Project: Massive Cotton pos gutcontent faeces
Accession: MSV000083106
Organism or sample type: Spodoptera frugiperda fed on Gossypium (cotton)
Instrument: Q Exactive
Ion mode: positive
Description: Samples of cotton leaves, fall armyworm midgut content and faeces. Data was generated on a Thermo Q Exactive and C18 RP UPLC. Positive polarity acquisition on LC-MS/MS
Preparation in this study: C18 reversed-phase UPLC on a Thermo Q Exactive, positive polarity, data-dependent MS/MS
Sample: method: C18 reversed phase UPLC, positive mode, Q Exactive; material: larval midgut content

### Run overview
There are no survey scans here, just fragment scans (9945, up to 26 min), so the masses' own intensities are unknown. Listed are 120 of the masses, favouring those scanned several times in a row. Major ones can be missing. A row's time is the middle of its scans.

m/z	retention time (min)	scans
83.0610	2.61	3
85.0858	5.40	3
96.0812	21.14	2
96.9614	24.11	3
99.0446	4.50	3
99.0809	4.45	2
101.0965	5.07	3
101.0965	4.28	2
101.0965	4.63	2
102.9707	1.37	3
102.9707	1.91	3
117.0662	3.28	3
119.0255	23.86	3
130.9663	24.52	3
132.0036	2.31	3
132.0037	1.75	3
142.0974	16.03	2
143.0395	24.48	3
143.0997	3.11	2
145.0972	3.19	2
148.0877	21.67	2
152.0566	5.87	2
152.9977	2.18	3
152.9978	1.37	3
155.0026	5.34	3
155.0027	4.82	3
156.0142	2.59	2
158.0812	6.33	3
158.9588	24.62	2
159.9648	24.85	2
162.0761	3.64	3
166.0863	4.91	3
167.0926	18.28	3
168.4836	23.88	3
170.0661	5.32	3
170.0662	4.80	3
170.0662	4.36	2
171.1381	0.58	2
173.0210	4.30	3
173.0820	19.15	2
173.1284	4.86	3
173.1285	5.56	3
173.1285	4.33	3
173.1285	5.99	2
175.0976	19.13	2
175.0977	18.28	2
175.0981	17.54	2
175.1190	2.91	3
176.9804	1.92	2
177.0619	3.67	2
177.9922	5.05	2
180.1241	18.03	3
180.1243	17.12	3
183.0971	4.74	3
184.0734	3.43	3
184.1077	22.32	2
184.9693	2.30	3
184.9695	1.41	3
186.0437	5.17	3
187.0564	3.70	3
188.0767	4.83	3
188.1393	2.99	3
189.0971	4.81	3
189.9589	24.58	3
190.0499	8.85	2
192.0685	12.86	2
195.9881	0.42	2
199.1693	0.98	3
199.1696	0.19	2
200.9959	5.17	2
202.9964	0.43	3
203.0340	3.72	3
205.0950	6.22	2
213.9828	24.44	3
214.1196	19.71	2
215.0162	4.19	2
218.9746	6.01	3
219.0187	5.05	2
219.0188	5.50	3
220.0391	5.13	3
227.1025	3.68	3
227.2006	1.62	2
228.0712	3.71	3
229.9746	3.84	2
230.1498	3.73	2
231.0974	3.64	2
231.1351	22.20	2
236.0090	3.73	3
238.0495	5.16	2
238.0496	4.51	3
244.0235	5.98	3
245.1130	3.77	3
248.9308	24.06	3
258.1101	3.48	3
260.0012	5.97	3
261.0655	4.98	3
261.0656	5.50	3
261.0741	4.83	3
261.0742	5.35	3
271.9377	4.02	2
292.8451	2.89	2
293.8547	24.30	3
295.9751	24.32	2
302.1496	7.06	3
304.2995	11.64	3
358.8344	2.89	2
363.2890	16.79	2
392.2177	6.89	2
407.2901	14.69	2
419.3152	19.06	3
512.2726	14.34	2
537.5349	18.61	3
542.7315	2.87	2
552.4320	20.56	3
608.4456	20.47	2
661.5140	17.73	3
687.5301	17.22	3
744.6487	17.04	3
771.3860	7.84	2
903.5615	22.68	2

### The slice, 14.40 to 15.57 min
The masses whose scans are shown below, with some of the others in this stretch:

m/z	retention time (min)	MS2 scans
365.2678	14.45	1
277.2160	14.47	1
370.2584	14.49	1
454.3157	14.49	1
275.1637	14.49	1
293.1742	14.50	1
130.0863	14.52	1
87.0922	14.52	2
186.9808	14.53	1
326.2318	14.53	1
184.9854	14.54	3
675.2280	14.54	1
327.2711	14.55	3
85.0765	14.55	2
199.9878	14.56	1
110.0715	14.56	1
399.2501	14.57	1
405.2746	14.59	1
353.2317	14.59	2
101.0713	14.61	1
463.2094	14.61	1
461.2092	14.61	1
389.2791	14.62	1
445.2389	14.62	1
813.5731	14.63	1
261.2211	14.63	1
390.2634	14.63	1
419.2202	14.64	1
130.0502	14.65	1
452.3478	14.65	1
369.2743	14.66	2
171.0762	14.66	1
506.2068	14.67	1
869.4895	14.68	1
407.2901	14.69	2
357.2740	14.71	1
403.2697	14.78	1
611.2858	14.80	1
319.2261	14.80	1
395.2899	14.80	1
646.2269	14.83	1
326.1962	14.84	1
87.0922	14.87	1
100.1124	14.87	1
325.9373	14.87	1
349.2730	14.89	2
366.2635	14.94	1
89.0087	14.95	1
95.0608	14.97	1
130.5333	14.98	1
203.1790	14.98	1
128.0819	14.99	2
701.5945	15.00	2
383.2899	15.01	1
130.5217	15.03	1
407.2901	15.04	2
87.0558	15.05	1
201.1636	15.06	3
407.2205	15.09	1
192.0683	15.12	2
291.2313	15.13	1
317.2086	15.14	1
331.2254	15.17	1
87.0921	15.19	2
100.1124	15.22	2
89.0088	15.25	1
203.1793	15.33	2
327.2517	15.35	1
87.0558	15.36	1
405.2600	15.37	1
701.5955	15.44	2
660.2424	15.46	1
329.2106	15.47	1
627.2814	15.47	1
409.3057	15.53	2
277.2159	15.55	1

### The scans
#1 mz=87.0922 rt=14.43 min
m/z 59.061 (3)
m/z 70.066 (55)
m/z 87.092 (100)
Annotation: Likely formula C4H10N2 ([M+H]+, ion C4H11N2+).
Chance of each structure for C4H10N2 [M+H]+: 32% Piperazine, C1CNCCN1 | 20% pyrrolidin-3-amine, NC1CCNC1 | 48% something else
Peak assignments: 59.061 C2H7N2+ loss of C2H4 | 70.066 C4H8N+ loss of NH3 | 87.092 C4H11N2+ (precursor)

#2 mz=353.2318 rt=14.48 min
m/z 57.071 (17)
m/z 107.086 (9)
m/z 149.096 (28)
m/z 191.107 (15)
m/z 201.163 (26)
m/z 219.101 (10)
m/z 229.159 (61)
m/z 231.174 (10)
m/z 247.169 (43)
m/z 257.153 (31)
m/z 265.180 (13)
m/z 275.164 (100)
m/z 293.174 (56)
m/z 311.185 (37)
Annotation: Likely formula C20H32O5 ([M+H]+, ion C20H33O5+).
Peak assignments: 57.071 C4H9+ | 107.086 C8H11+ | 149.096 C10H13O+ | 191.107 C12H15O2+ loss of C8H18O3 | 201.163 C15H21+ loss of C5H12O5 | 231.174 C16H23O+ loss of C4H10O4 | 247.169 C16H23O2+ loss of C4H10O3 | 257.153 C17H21O2+ | 265.180 C16H25O3+ loss of C4H8O2 | 275.164 C17H23O3+ | 293.174 C17H25O4+ loss of C3H8O | 311.185 C17H27O5+ loss of C3H6

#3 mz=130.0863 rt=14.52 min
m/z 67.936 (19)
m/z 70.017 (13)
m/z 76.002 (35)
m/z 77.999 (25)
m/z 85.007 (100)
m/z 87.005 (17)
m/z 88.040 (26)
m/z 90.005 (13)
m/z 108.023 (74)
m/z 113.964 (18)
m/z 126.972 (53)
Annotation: Composition C6H12NO2+; not identified further. May be an in-source fragment. Some main peaks are unassigned, so the spectrum may be mixed.

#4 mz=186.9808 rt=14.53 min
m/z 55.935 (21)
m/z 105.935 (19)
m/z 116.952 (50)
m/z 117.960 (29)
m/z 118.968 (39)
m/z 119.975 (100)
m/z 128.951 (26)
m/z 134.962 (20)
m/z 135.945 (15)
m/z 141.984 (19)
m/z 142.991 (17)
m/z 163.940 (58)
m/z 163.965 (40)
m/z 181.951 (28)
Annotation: Reads as inorganic or metal-containing ion.

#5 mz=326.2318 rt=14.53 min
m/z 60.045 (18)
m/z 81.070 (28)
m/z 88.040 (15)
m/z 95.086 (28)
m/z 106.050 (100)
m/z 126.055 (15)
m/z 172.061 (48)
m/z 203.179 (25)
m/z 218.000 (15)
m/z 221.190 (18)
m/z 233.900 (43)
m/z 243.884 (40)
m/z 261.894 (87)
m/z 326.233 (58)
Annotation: Likely formula C18H31NO4 ([M+H]+, ion C18H32NO4+).
Peak assignments: 60.045 C2H6NO+ | 81.070 C6H9+ | 88.040 C3H6NO2+ | 95.086 C7H11+ | 106.050 C3H8NO3+ | 126.055 C6H8NO2+ | 172.061 C7H10NO4+ loss of C11H22 | 203.179 C15H23+ loss of C3H9NO4 | 221.190 C15H25O+ loss of C3H7NO3 | 326.233 C18H32NO4+ (precursor)

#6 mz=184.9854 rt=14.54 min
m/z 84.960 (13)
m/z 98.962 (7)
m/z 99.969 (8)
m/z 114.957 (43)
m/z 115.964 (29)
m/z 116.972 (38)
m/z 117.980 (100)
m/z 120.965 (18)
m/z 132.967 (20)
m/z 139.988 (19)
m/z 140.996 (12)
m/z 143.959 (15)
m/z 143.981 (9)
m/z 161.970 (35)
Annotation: Reads as inorganic or metal-containing ion.

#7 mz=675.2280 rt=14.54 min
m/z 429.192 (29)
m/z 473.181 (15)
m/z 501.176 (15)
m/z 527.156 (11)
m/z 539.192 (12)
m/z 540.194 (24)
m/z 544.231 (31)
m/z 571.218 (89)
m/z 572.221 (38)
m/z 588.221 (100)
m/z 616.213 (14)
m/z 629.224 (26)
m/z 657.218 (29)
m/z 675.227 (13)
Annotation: Precursor loses H2O to 657.218, CH2O2 to 629.224.

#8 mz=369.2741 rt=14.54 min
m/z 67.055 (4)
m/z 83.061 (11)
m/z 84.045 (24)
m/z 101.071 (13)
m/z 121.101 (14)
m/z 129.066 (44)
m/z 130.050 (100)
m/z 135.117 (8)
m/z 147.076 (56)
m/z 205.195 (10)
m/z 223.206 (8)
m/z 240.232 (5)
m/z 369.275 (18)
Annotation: Likely formula C20H36N2O4 ([M+H]+, ion C20H37N2O4+). Likely class: Carboxylic acids and derivatives.
Peak assignments: 67.055 C5H7+ | 83.061 C4H7N2+ | 84.045 C4H6NO+ | 101.071 C4H9N2O+ | 121.101 C9H13+ | 129.066 C5H9N2O2+ | 130.050 C5H8NO3+ | 135.117 C10H15+ | 147.076 C5H11N2O3+ | 205.195 C15H25+ loss of C5H12N2O4 | 223.206 C15H27O+ loss of C5H10N2O3 | 240.232 C15H30NO+ loss of C5H7NO3 | 369.275 C20H37N2O4+ (precursor)

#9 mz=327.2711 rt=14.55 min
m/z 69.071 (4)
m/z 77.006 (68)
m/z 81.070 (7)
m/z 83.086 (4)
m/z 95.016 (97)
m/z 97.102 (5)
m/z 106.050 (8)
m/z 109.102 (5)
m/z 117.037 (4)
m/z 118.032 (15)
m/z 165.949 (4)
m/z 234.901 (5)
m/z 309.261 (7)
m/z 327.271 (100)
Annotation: Small ions: 106.050 C3H8NO3+, 97.102 C7H13+, 81.070 C6H9+.

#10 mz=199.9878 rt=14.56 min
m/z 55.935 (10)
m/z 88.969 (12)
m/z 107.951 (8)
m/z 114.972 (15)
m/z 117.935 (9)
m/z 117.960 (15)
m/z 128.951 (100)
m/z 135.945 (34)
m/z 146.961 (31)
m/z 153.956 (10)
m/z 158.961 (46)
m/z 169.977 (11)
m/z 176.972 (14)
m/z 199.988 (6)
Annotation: Reads as inorganic or metal-containing ion.

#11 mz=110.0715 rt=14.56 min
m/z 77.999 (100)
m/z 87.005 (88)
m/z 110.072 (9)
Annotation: Tentative composition C5H8N3+. May be an in-source fragment. Some main peaks are unassigned, so the spectrum may be mixed.

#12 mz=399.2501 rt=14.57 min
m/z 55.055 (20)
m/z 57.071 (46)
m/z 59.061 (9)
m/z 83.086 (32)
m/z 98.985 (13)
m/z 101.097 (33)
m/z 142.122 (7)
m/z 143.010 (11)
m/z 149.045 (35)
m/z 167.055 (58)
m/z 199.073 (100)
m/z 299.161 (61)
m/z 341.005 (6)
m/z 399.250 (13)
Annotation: Best structure, with high confidence: Tri(butoxyethyl)phosphate, CCCCOCCOP(=O)(OCCOCCCC)OCCOCCCC (C18H39O7P, [M+H]+). Likely class: Organic phosphoric acids and derivatives.
Chance of each structure for C18H39O7P [M+H]+: 93% Tri(butoxyethyl)phosphate, CCCCOCCOP(=O)(OCCOCCCC)OCCOCCCC | 7% something else
Peak assignments: 55.055 C4H7+ | 57.071 C4H9+ | 83.086 C6H11+ | 98.985 H4O4P+ | 101.097 C6H13O+ | 143.010 C2H8O5P+ | 199.073 C6H16O5P+ | 299.161 C12H28O6P+ loss of C6H12O | 399.250 C18H40O7P+ (precursor)

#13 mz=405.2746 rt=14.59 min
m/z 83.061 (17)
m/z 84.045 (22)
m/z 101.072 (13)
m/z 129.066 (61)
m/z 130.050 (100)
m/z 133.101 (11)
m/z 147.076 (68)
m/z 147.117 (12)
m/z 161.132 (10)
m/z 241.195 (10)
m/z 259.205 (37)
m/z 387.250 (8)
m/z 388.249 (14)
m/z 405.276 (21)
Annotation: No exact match. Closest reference: FA 20:3 amide of glutamine ([M+H]+ 435.3217), shifted by -30.0470 (-C2H6). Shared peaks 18, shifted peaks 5. That gives C23H36N2O4 ([M+H]+). The scaffold is a hypothesis.
Peak assignments: 83.061 C4H7N2+ | 84.045 C4H6NO+ | 101.072 C4H9N2O+ | 129.066 C5H9N2O2+ | 130.050 C5H8NO3+ | 133.101 C10H13+ | 147.076 C5H11N2O3+ | 147.117 C11H15+ | 161.132 C12H17+ | 241.195 C18H25+ loss of C5H12N2O4 | 259.205 C18H27O+ loss of C5H10N2O3 | 405.276 C23H37N2O4+ (precursor)

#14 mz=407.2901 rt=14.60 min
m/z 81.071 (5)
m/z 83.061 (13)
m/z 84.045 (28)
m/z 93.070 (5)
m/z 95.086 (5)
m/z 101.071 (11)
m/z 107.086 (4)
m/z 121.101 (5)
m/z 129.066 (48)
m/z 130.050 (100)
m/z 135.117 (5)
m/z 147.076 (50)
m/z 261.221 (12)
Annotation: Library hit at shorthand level: FA 18:3 amide of glutamine | C23H38N2O4 | [M+H]+. Belongs to N-acyl amide.
Peak assignments: 81.071 C6H9+ | 83.061 C4H7N2+ | 84.045 C4H6NO+ | 93.070 C7H9+ | 95.086 C7H11+ | 101.071 C4H9N2O+ | 107.086 C8H11+ | 121.101 C9H13+ | 129.066 C5H9N2O2+ | 130.050 C5H8NO3+ | 135.117 C10H15+ | 147.076 C5H11N2O3+ | 261.221 C18H29O+ loss of C5H10N2O3

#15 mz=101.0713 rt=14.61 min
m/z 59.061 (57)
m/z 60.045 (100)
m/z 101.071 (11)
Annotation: Composition C4H9N2O+; not identified further.
Peak assignments: 59.061 C2H7N2+ loss of C2H2O | 60.045 C2H6NO+ loss of C2H3N | 101.071 C4H9N2O+ (precursor)

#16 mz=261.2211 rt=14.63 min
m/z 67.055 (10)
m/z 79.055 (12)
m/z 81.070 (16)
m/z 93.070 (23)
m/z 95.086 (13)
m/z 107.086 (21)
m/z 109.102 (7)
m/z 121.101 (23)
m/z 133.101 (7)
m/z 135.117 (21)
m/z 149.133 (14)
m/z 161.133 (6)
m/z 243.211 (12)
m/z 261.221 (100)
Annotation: Composition C18H29O+; not identified further. May be an in-source fragment.
Peak assignments: 67.055 C5H7+ loss of C13H22O | 79.055 C6H7+ loss of C12H22O | 81.070 C6H9+ loss of C12H20O | 93.070 C7H9+ loss of C11H20O | 95.086 C7H11+ loss of C11H18O | 107.086 C8H11+ loss of C10H18O | 109.102 C8H13+ loss of C10H16O | 121.101 C9H13+ loss of C9H16O | 133.101 C10H13+ loss of C8H16O | 135.117 C10H15+ loss of C8H14O | 149.133 C11H17+ loss of C7H12O | 161.133 C12H17+ loss of C6H12O | 243.211 C18H27+ loss of H2O | 261.221 C18H29O+ (precursor)

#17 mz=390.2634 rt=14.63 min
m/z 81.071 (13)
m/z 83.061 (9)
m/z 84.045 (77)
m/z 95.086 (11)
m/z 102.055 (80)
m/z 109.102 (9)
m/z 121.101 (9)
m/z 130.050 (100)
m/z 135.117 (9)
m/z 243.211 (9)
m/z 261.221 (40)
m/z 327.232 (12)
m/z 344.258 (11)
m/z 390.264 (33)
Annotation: Composition C23H36NO4+; not identified further. Likely class: Carboxylic acids and derivatives.
Peak assignments: 81.071 C6H9+ | 84.045 C4H6NO+ | 95.086 C7H11+ | 102.055 C4H8NO2+ | 109.102 C8H13+ | 121.101 C9H13+ | 130.050 C5H8NO3+ | 135.117 C10H15+ | 243.211 C18H27+ loss of C5H9NO4 | 261.221 C18H29O+ loss of C5H7NO3 | 327.232 C22H31O2+ loss of CH5NO2 | 344.258 C22H34NO2+ loss of CH2O2 | 390.264 C23H36NO4+ (precursor)

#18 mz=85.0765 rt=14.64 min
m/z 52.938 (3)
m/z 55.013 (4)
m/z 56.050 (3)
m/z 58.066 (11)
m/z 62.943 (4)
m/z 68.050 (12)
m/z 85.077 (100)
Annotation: Composition C4H9N2+; not identified further.
Chance of each structure for C4H8N2 [M+H]+: 11% 4-aminobutanenitrile, N#CCCCN | 4% 2-methylpropane-1,3-diimine, CC(C=N)C=N | 85% something else
Peak assignments: 56.050 C3H6N+ loss of CH3N | 58.066 C3H8N+ loss of HCN | 68.050 C4H6N+ loss of NH3 | 85.077 C4H9N2+ (precursor)

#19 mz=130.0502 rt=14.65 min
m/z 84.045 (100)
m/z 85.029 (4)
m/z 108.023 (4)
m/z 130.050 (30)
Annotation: Composition C5H8NO3+; not identified further. Likely class: Carboxylic acids and derivatives. May be an in-source fragment.
Peak assignments: 84.045 C4H6NO+ loss of CH2O2 | 85.029 C4H5O2+ loss of CH3NO | 130.050 C5H8NO3+ (precursor)

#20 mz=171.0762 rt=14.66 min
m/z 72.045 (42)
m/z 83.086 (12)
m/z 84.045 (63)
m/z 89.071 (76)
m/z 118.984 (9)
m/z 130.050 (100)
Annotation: Composition C7H11N2O3+; not identified further. Likely class: Carboxylic acids and derivatives.
Peak assignments: 72.045 C3H6NO+ loss of C4H5NO2 | 83.086 C6H11+ loss of CN2O3 | 84.045 C4H6NO+ loss of C3H5NO2 | 89.071 C3H9N2O+ loss of C4H2O2 | 130.050 C5H8NO3+ loss of C2H3N

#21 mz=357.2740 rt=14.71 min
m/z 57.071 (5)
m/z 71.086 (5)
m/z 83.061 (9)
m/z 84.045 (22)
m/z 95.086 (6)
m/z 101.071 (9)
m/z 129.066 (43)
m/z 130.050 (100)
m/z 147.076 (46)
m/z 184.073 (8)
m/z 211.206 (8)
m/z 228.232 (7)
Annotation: [M+H]+, C19H36N2O4, CCCCCCCCCCCCCC(=O)NC(CCC(N)=O)C(=O)O, Gln-C14:0 [level 2] Branching and double-bond position are not determined by this spectrum.
Peak assignments: 83.061 C4H7N2+ | 84.045 C4H6NO+ | 95.086 C7H11+ | 101.071 C4H9N2O+ | 129.066 C5H9N2O2+ | 130.050 C5H8NO3+ | 147.076 C5H11N2O3+ | 211.206 C14H27O+ loss of C5H10N2O3 | 228.232 C14H30NO+ loss of C5H7NO3

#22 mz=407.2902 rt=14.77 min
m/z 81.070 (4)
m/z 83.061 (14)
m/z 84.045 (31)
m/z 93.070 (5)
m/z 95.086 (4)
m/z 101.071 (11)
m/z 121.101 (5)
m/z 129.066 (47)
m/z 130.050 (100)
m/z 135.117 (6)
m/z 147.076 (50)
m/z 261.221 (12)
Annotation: FA 18:3 amide of glutamine, C23H38N2O4, [M+H]+ (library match). Compound class: N-acyl amide.
Peak assignments: 81.070 C6H9+ | 83.061 C4H7N2+ | 84.045 C4H6NO+ | 93.070 C7H9+ | 95.086 C7H11+ | 101.071 C4H9N2O+ | 121.101 C9H13+ | 129.066 C5H9N2O2+ | 130.050 C5H8NO3+ | 135.117 C10H15+ | 147.076 C5H11N2O3+ | 261.221 C18H29O+ loss of C5H10N2O3

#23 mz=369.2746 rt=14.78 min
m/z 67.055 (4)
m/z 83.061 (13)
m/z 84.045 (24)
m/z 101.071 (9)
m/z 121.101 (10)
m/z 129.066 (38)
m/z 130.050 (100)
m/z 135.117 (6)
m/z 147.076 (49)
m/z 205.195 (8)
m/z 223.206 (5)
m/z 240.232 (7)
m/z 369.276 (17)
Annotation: Likely formula C20H36N2O4 ([M+H]+, ion C20H37N2O4+). Likely class: Carboxylic acids and derivatives.
Peak assignments: 67.055 C5H7+ | 83.061 C4H7N2+ | 84.045 C4H6NO+ | 101.071 C4H9N2O+ | 121.101 C9H13+ | 129.066 C5H9N2O2+ | 130.050 C5H8NO3+ | 135.117 C10H15+ | 147.076 C5H11N2O3+ | 205.195 C15H25+ loss of C5H12N2O4 | 223.206 C15H27O+ loss of C5H10N2O3 | 240.232 C15H30NO+ loss of C5H7NO3 | 369.276 C20H37N2O4+ (precursor)

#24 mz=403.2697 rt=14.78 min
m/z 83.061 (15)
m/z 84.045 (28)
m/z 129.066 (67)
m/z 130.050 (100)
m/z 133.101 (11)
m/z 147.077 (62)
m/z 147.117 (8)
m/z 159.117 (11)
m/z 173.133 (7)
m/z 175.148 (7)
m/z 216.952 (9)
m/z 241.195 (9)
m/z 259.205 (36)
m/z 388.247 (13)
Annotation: Small ions: 173.133 C13H17+, 159.117 C12H15+, 147.117 C11H15+, 147.077 C5H11N2O3+, 133.101 C10H13+, 130.050 C5H8NO3+, 129.066 C5H9N2O2+, 84.045 C4H6NO+, 83.061 C4H7N2+. Often a marker: 84.045 (glutamate or glutamine fragment); isomers are possible. Candidate ion formulas, none certain: C22H35N4O3+ 0.32.

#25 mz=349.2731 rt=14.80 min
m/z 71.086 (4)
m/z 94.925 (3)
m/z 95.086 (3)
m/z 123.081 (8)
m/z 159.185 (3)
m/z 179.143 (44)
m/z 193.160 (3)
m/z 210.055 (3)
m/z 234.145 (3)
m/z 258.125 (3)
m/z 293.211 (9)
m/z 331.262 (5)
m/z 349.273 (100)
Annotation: Composition C22H37O3+; not identified further.
Peak assignments: 71.086 C5H11+ | 95.086 C7H11+ | 123.081 C8H11O+ | 179.143 C12H19O+ loss of C10H18O2 | 193.160 C13H21O+ loss of C9H16O2 | 293.211 C18H29O3+ loss of C4H8 | 349.273 C22H37O3+ (precursor)

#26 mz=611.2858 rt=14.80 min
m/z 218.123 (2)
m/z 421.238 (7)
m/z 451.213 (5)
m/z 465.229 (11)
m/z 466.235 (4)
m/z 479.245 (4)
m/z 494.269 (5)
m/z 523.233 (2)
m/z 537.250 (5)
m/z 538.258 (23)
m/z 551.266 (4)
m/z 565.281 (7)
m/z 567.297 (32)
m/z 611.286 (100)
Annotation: Likely formula C35H38N4O6 ([M+H]+, ion C35H39N4O6+). Likely class: Tetrapyrroles and derivatives.
Chance of each structure for C35H38N4O6 [M+H]+: 6% CCC1=C(C)C2=NC1=CC1=NC(=C(CC(=O)OC)C3=NC(=CC4=NC(=C2)C(CC)=C4C)C(C)C3CCC(=O)O)C(C(=O)O)=C1C (in silico) | 6% CCC1c2cc3[nH]c4c(c3C)C(=O)C(C(=O)O)c4c3nc(cc4[nH]c(cc(n2)C1C)c(C(C)=O)c4C)C(C)C3CCC(=O)OC | 88% something else
Peak assignments: 479.245 C30H31N4O2+ loss of C5H8O4 | 537.250 C32H33N4O4+ loss of C3H6O2 | 538.258 C32H34N4O4+• | 551.266 C33H35N4O4+ loss of C2H4O2 | 565.281 C34H37N4O4+ loss of CH2O2 | 567.297 C34H39N4O4+ loss of CO2 | 611.286 C35H39N4O6+ (precursor)

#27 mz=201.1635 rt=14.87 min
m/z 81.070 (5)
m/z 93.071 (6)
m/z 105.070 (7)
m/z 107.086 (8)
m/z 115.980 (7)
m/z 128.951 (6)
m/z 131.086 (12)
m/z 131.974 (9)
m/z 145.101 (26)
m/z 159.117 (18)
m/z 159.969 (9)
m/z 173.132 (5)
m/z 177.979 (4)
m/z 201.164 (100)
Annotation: Composition C15H21+; not identified further.
Peak assignments: 81.070 C6H9+ loss of C9H12 | 93.071 C7H9+ loss of C8H12 | 105.070 C8H9+ loss of C7H12 | 107.086 C8H11+ loss of C7H10 | 131.086 C10H11+ loss of C5H10 | 145.101 C11H13+ loss of C4H8 | 159.117 C12H15+ loss of C3H6 | 173.132 C13H17+ loss of C2H4 | 201.164 C15H21+ (precursor)

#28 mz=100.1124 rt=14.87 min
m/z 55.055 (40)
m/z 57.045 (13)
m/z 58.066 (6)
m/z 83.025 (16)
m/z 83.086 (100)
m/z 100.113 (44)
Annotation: Composition C6H14N+; not identified further. Likely class: Organonitrogen compounds.
Peak assignments: 55.055 C4H7+ loss of C2H7N | 58.066 C3H8N+ loss of C3H6 | 83.086 C6H11+ loss of NH3 | 100.113 C6H14N+ (precursor)

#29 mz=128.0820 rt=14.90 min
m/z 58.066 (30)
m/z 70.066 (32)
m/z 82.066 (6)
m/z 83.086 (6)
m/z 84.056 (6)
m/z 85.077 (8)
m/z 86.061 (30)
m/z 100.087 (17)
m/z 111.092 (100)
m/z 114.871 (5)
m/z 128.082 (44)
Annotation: Tentative composition C5H10N3O+.
Peak assignments: 58.066 C3H8N+ loss of C2H2N2O | 70.066 C4H8N+ loss of CH2N2O | 84.056 C3H6N3+ loss of C2H4O | 85.077 C4H9N2+ loss of HNCO | 86.061 C4H8NO+ loss of CH2N2 | 100.087 C4H10N3+ loss of CO | 128.082 C5H10N3O+ (precursor)

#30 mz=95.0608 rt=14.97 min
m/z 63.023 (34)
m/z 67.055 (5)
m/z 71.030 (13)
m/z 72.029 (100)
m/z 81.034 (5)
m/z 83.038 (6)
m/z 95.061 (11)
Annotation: Composition C5H7N2+; not identified further. This scan alone may not settle the call. Some main peaks are unassigned, so the spectrum may be mixed.

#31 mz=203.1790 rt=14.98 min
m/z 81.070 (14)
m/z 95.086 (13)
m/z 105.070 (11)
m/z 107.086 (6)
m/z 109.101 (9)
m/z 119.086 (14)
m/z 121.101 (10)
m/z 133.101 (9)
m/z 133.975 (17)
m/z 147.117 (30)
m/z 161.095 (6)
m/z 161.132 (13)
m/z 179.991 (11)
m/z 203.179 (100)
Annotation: Likely formula C15H24O ([M+H-H2O]+, ion C15H23+). This scan alone may not settle the call.
Chance of each structure for C15H24O [M+H-H2O]+: 7% CC1CCCC2(C)CC=C(C(C)(C)O)C=C12 | 3% Cyperol, C=C(C)C1CCC2(C)CCC(O)C(C)=C2C1 | 90% something else
Peak assignments: 81.070 C6H9+ loss of C9H14 | 95.086 C7H11+ loss of C8H12 | 105.070 C8H9+ loss of C7H14 | 107.086 C8H11+ loss of C7H12 | 109.101 C8H13+ loss of C7H10 | 119.086 C9H11+ loss of C6H12 | 121.101 C9H13+ loss of C6H10 | 133.101 C10H13+ loss of C5H10 | 147.117 C11H15+ loss of C4H8 | 161.132 C12H17+ loss of C3H6 | 203.179 C15H23+ (precursor)

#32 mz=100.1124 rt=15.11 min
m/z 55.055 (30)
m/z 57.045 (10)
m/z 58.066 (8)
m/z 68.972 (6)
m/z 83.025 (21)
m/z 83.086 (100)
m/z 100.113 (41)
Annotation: Tentative composition C6H14N+. Likely class: Organonitrogen compounds.
Peak assignments: 55.055 C4H7+ loss of C2H7N | 58.066 C3H8N+ loss of C3H6 | 83.086 C6H11+ loss of NH3 | 100.113 C6H14N+ (precursor)

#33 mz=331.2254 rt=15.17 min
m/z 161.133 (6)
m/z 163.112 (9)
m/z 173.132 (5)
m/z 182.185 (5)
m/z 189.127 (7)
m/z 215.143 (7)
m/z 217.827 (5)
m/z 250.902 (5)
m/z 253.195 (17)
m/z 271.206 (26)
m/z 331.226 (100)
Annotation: Likely formula C21H30O3 ([M+H]+, ion C21H31O3+). Likely class: Prenol lipids.
Chance of each structure for C21H30O3 [M+H]+: 32% C=CC1(C)CCC2=C(CCC3C(C)(C(=O)OC)CCCC23C)C1=O | 4% C=C1CC23CCC4C(C)(C(=O)OC)CCCC4(C)C2CC1C(=O)C3 | 3% Trestolone acetate, CC(=O)OC1CCC2C3C(C)CC4=CC(=O)CCC4C3CCC12C | 3% C=CC1(C)CCC2=C(C1)C(=O)CC1C(C)(C(=O)OC)CCCC21C | 58% something else
Peak assignments: 161.133 C12H17+ loss of C9H14O3 | 163.112 C11H15O+ loss of C10H16O2 | 173.132 C13H17+ loss of C8H14O3 | 189.127 C13H17O+ loss of C8H14O2 | 215.143 C15H19O+ loss of C6H12O2 | 253.195 C19H25+ loss of C2H6O3 | 271.206 C19H27O+ loss of C2H4O2 | 331.226 C21H31O3+ (precursor)

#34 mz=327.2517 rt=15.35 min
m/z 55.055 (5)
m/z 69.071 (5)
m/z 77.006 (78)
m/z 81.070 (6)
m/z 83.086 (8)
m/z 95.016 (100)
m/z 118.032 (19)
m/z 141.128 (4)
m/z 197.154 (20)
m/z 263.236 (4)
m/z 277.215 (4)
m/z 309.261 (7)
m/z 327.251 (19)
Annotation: Small ions: 83.086 C6H11+, 81.070 C6H9+, 55.055 C4H7+.

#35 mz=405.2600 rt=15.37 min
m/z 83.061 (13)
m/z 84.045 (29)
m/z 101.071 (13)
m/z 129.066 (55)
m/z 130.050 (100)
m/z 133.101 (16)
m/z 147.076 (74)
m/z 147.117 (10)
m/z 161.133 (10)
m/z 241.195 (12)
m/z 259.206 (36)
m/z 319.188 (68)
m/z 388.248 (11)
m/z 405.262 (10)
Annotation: Tentative composition C22H38NaO5+. This scan alone may not settle the call. Some main peaks are unassigned, so the spectrum may be mixed.

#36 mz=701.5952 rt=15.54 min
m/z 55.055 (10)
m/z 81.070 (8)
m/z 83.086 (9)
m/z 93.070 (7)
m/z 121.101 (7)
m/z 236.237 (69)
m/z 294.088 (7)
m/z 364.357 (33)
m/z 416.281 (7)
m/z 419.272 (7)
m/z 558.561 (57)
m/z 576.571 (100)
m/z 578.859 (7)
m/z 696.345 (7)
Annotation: Small ions: 121.101 C9H13+, 93.070 C7H9+, 83.086 C6H11+, 81.070 C6H9+, 55.055 C4H7+.

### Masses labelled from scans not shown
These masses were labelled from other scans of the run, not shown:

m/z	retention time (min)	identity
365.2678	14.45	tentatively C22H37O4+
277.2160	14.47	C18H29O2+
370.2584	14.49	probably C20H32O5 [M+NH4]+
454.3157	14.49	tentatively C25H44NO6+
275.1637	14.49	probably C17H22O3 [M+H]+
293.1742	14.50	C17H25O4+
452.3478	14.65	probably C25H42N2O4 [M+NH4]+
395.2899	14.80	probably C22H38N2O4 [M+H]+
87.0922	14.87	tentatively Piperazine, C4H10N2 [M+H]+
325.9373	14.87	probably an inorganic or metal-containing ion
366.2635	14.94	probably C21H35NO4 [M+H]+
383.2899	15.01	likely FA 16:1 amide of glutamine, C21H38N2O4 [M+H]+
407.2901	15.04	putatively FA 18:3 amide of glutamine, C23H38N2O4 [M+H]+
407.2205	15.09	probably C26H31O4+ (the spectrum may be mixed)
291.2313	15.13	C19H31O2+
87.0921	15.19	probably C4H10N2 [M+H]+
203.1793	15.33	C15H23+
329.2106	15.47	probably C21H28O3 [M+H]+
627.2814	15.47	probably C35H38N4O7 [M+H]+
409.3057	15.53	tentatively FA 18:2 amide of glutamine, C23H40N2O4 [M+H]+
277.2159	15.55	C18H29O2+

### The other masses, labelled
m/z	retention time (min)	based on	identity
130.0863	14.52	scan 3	probably C6H12NO2+ (the spectrum may be mixed)
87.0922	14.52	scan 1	probably C4H10N2 [M+H]+
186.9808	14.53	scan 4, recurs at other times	probably an inorganic or metal-containing ion (perhaps background, or a peak's tail)
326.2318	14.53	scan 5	probably C18H31NO4 [M+H]+
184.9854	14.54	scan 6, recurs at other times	probably an inorganic or metal-containing ion (perhaps background, or a peak's tail)
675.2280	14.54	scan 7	unassigned
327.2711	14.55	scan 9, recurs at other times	unassigned (perhaps background, or a peak's tail)
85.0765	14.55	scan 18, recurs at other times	C4H9N2+ (perhaps background, or a peak's tail)
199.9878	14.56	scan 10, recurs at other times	probably an inorganic or metal-containing ion (perhaps background, or a peak's tail)
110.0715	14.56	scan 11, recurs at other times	tentatively C5H8N3+ (the spectrum may be mixed) (perhaps background, or a peak's tail)
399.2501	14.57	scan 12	Tri(butoxyethyl)phosphate, C18H39O7P [M+H]+, usually a lab contaminant
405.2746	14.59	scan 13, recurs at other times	probably C23H36N2O4 [M+H]+ (perhaps background, or a peak's tail)
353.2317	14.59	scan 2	probably C20H32O5 [M+H]+
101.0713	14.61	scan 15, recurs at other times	C4H9N2O+ (perhaps background, or a peak's tail)
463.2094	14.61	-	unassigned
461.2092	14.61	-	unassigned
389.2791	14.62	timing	probably [M+H-H2O]+ of the molecule that gives 407.2901 (putatively FA 18:3 amide of glutamine)
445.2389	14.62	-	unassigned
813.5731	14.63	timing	probably [2M+H]+ of the molecule that gives 407.2901 (putatively FA 18:3 amide of glutamine)
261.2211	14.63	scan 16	C18H29O+
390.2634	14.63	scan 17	C23H36NO4+
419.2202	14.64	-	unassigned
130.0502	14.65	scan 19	C5H8NO3+
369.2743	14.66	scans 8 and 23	probably C20H36N2O4 [M+H]+
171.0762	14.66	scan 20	C7H11N2O3+
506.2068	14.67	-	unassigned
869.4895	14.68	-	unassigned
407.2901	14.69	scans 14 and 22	putatively FA 18:3 amide of glutamine, C23H38N2O4 [M+H]+
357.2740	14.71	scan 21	putatively Gln-C14:0 or an isomer, C19H36N2O4 [M+H]+
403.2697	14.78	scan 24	unassigned
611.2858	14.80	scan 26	probably C35H38N4O6 [M+H]+
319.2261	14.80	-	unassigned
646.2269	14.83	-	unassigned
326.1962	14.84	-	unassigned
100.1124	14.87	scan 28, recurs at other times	C6H14N+ (perhaps background, or a peak's tail)
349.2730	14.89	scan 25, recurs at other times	C22H37O3+ (perhaps background, or a peak's tail)
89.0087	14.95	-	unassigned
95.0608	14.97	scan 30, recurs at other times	probably C5H7N2+ (the spectrum may be mixed) (perhaps background, or a peak's tail)
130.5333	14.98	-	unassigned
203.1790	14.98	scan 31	probably C15H24O [M+H-H2O]+
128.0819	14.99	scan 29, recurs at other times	tentatively C5H10N3O+ (perhaps background, or a peak's tail)
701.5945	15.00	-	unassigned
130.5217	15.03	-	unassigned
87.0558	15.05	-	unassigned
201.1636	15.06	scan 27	C15H21+
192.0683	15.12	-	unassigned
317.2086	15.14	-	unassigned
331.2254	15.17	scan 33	probably C21H30O3 [M+H]+
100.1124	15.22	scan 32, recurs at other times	tentatively C6H14N+ (perhaps background, or a peak's tail)
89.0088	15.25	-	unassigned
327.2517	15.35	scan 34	unassigned
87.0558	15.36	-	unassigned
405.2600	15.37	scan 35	tentatively C22H38NaO5+ (the spectrum may be mixed)
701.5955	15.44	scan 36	unassigned
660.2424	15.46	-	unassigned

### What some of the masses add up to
- At 14.69 min, 3 masses probably come from one molecule, putatively FA 18:3 amide of glutamine (C23H38N2O4): 407.2901 [M+H]+, 389.2791 [M+H-H2O]+ and 813.5731 [2M+H]+.